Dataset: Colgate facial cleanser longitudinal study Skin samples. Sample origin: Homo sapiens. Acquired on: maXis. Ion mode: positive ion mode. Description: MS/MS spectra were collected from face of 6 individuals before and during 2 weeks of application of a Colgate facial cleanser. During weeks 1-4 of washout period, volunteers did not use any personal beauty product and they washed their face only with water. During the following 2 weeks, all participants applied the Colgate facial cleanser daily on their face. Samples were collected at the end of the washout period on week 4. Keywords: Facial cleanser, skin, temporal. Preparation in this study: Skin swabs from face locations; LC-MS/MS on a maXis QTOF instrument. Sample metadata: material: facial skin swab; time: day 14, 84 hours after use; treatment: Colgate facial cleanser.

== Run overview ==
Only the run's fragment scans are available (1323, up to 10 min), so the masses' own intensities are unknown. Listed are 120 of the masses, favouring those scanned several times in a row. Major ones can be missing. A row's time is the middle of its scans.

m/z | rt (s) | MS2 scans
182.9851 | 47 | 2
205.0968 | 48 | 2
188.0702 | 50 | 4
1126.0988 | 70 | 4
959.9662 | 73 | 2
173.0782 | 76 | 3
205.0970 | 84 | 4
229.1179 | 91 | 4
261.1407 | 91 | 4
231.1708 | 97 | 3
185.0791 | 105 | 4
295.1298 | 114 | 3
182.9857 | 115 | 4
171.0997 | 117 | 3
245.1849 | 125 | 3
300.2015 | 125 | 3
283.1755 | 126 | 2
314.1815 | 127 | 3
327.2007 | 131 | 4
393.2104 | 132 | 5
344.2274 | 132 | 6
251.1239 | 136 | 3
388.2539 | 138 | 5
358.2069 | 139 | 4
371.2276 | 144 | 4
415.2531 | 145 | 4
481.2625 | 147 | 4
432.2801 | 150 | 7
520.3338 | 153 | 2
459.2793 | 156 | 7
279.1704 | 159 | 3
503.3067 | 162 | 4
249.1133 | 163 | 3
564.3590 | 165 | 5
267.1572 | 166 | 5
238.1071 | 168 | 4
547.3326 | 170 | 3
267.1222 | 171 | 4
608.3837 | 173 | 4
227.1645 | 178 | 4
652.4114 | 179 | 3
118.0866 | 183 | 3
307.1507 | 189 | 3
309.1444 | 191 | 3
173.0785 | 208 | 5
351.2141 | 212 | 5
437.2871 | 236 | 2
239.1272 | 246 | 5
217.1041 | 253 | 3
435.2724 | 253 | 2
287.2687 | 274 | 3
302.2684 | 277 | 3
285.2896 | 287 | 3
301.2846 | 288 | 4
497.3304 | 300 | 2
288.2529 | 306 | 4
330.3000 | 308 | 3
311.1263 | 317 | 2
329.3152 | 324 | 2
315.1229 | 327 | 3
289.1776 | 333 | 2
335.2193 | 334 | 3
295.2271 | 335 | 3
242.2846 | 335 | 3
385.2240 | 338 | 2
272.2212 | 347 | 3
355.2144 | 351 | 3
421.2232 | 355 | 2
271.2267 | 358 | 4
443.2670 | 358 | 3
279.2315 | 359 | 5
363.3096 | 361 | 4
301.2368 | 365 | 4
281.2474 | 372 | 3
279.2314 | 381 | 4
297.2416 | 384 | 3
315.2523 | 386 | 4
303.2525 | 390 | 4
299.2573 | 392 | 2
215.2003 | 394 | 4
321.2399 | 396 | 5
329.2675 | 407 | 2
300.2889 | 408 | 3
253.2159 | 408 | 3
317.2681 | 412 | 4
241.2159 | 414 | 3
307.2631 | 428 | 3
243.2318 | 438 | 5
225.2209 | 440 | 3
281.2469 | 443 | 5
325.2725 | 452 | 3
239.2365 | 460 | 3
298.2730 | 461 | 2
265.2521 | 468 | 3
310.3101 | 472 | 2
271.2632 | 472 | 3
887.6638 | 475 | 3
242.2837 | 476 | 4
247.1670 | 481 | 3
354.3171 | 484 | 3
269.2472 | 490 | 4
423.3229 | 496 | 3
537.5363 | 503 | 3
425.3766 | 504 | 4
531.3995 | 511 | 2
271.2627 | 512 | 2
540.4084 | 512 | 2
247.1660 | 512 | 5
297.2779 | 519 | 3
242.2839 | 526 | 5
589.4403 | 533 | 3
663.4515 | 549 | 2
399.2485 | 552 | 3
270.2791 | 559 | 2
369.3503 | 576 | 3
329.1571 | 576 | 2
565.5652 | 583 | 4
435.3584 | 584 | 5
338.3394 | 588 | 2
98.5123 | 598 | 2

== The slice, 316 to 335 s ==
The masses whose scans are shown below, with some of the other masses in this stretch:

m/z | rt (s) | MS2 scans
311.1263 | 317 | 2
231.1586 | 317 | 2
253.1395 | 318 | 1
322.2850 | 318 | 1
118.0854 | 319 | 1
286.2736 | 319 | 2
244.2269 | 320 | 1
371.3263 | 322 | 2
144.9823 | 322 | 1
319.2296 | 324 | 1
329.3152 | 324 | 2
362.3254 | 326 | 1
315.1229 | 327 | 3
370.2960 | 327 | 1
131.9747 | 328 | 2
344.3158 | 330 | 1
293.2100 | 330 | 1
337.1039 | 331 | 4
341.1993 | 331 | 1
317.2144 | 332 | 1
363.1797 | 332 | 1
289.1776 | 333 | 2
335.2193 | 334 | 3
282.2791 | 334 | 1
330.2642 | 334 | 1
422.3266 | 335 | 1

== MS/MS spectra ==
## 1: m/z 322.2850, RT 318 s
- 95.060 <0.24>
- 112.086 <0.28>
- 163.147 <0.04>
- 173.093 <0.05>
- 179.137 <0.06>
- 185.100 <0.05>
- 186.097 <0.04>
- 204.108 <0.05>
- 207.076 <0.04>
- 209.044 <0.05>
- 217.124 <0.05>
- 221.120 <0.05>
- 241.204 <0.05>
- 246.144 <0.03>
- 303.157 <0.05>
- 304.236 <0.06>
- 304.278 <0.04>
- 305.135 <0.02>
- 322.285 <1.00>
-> Tentatively histamine-C14:0, CCCCCCCCCCCCCC(=O)NCCc1ncc[nH]1 or a related isomer (C19H35N3O, [M+H]+).

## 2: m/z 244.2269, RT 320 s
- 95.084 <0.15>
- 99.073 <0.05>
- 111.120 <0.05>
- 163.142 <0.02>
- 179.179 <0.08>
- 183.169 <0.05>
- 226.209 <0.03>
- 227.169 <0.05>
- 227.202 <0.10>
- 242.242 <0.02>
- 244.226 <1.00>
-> Composition C14H30NO2+; not identified further.

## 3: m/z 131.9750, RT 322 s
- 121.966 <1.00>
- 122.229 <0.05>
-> Likely iron adduct ion: FeC2H6NO2+. A better scan would help confirm this. (p = 0.76)

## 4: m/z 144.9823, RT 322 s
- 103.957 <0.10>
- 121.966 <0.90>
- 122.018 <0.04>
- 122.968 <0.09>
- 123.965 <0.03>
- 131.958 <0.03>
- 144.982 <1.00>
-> Reads as inorganic or metal-containing ion. (p = 0.80)

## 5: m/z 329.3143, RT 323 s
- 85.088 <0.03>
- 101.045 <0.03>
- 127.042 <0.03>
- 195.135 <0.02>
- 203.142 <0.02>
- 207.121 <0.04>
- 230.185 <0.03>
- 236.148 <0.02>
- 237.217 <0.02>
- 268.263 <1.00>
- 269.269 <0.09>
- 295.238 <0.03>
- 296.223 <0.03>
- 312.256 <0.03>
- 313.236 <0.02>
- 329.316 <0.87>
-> C19H41N2O2+; most likely C19H40N2O2 as [M+H]+. No structure assigned. A better scan would help confirm this. (p = 0.89).
Assigned peaks:
  268.263 C17H34NO+
  329.316 C19H41N2O2+ (precursor)
Ranked candidates for C19H40N2O2 [M+H]+:
  N,N-dimethyl-3-(tetradecanoylamino)propan-1-amine oxide, CCCCCCCCCCCCCC(=O)NCCC[N+](C)(C)[O-] 0.42
  something else 0.58

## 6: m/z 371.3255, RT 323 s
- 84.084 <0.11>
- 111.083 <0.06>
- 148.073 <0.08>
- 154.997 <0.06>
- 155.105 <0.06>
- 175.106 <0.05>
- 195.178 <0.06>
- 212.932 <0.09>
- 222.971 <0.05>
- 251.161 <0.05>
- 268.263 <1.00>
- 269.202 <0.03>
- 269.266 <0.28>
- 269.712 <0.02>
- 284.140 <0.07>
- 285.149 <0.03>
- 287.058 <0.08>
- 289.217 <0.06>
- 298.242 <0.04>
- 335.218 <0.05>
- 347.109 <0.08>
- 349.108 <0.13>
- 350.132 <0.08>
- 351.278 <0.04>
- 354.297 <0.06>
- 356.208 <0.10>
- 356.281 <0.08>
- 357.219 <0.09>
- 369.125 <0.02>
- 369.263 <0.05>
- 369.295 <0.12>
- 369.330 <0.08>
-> Best ion formula, uncertain: C21H43N2O3+. (p = 0.83).
Assigned peaks:
  268.263 C17H34NO+
  354.297 C21H40NO3+

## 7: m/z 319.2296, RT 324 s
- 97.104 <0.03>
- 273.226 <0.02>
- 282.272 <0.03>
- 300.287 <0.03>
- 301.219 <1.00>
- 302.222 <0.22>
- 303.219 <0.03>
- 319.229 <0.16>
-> Formula candidates: C17H35O3S+, score 0.48. Losses from the precursor: H2O to 301.219.

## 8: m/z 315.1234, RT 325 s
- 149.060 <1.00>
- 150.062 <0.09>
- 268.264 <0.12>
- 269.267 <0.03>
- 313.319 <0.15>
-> C18H19O5+; most likely C18H18O5 as [M+H]+. No structure assigned. A better scan would help confirm this. (p = 0.80).
Assigned peaks:
  149.060 C9H9O2+
Ranked candidates for C18H18O5 [M+H]+:
  Diethylene glycol dibenzoate, O=C(OCCOCCOC(=O)c1ccccc1)c1ccccc1 0.22
  something else 0.78

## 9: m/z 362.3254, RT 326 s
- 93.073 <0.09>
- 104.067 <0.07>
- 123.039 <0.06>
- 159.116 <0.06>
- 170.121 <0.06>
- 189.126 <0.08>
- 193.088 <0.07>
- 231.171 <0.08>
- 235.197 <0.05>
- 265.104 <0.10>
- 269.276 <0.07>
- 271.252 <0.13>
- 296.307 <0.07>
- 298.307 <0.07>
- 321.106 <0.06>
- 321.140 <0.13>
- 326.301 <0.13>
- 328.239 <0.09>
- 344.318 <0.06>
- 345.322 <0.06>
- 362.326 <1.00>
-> Best ion formula, uncertain: C20H44NO4+.

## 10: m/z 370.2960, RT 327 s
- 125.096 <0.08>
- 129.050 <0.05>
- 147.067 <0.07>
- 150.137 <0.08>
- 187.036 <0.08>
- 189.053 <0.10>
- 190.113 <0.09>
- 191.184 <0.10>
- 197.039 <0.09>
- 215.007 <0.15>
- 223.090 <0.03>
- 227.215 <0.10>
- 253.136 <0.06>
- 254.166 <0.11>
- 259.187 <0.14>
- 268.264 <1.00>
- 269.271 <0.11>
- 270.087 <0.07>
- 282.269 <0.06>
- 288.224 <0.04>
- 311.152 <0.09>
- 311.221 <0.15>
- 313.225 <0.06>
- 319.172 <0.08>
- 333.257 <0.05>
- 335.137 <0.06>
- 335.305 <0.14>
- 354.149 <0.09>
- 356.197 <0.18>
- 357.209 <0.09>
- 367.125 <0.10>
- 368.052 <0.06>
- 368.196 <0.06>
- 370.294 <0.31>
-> Best ion formula, uncertain: C21H40NO4+. (p = 0.58).
Assigned peaks:
  125.096 C8H13O+
  268.264 C17H34NO+
  311.221 C18H31O4+
  370.294 C21H40NO4+ (precursor)

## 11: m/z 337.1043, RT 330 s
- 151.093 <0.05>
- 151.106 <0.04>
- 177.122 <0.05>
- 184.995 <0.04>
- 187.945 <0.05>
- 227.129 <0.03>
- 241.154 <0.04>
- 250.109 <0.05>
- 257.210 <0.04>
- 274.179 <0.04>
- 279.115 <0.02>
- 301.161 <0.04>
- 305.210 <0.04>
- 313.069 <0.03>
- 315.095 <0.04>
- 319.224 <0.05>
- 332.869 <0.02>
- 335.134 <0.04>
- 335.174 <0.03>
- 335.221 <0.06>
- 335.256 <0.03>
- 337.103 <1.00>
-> Best ion formula, uncertain: C18H18NaO5+. This ion alone may not settle the call.

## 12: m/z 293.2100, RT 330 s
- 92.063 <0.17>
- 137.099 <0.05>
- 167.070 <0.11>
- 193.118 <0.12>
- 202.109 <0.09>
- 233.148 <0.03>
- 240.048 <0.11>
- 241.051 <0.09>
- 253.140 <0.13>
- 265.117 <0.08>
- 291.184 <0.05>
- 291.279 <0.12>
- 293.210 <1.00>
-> Best ion formula, uncertain: C18H29O3+. A better scan would help confirm this.

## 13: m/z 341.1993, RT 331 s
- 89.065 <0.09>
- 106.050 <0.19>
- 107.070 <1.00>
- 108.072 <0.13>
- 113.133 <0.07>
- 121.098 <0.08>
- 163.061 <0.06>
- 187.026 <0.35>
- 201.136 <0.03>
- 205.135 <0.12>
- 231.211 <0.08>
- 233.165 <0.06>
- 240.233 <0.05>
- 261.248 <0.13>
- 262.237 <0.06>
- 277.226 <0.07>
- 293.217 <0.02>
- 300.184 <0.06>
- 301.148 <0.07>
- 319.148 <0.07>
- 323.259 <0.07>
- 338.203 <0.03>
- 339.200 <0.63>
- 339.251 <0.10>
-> Tentatively 2-(2-undecoxyethoxy)ethyl hydrogen sulfate, CCCCCCCCCCCOCCOCCOS(=O)(=O)O or a related isomer (C15H32O6S, [M+H]+). A better scan would help confirm this. (p = 0.54).
Assigned peaks:
  107.070 C4H11O3+
  113.133 C8H17+
  163.061 C6H11O5+
  187.026 C4H11O6S+

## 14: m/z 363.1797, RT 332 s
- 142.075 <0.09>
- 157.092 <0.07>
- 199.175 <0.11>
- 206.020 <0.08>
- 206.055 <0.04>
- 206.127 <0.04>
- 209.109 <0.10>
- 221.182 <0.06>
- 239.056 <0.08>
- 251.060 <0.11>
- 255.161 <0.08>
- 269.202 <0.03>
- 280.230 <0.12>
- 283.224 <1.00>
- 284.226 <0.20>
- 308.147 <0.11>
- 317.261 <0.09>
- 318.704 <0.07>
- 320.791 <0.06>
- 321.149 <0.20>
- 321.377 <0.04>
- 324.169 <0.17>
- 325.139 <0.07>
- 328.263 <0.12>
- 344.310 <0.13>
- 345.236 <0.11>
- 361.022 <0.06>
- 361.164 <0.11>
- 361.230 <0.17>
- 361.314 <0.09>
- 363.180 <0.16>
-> Comes out with scan 13, and the two masses fit one molecule, C15H32O6S, as [M+H]+ there and [M+Na]+ here. So this ion is probably C15H32NaO6S+.

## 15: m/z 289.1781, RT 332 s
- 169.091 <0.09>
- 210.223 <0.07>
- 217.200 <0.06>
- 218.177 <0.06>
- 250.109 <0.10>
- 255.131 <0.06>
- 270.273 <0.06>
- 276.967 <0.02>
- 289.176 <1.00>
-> Composition C16H26NaO3+; not identified further. This ion alone may not settle the call.

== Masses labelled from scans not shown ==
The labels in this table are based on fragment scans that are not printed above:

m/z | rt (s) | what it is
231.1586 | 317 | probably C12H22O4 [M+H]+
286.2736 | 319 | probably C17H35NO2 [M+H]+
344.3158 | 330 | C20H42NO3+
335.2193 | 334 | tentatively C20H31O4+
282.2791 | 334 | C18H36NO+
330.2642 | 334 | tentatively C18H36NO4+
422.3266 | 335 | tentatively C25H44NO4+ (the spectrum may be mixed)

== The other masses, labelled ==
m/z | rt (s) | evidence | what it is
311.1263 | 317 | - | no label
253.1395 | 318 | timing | probably [M+Na]+ of the molecule that gives 231.1586 (C12H22O4)
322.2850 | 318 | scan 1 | tentatively histamine-C14:0 or an isomer, C19H35N3O [M+H]+
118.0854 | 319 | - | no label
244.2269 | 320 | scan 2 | probably C14H30NO2+
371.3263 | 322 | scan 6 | tentatively C21H43N2O3+
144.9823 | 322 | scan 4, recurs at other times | probably an inorganic or metal-containing ion (perhaps background, or a peak's tail)
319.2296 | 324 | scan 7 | no label
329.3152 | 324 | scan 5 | probably C19H40N2O2 [M+H]+
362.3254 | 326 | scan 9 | tentatively C20H44NO4+
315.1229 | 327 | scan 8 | probably C18H18O5 [M+H]+
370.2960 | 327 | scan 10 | tentatively C21H40NO4+
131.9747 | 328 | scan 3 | probably an iron adduct ion
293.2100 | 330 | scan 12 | tentatively C18H29O3+
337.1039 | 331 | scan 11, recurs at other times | tentatively C18H18NaO5+ (perhaps background, or a peak's tail)
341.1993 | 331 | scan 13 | tentatively 2-(2-undecoxyethoxy)ethyl hydrogen sulfate or an isomer, C15H32O6S [M+H]+, usually a lab contaminant
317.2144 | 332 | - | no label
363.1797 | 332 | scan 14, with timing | probably [M+Na]+ of the molecule that gives 341.1993 (tentatively 2-(2-undecoxyethoxy)ethyl hydrogen sulfate or an isomer), usually a lab contaminant
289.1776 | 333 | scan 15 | probably C16H26NaO3+

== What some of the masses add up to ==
- At 317 s, 2 masses probably come from one molecule, C12H22O4: 231.1586 [M+H]+ and 253.1395 [M+Na]+.
- At 331 s, 2 masses probably come from one molecule, tentatively 2-(2-undecoxyethoxy)ethyl hydrogen sulfate or an isomer (C15H32O6S), usually a lab contaminant: 341.1993 [M+H]+ and 363.1797 [M+Na]+.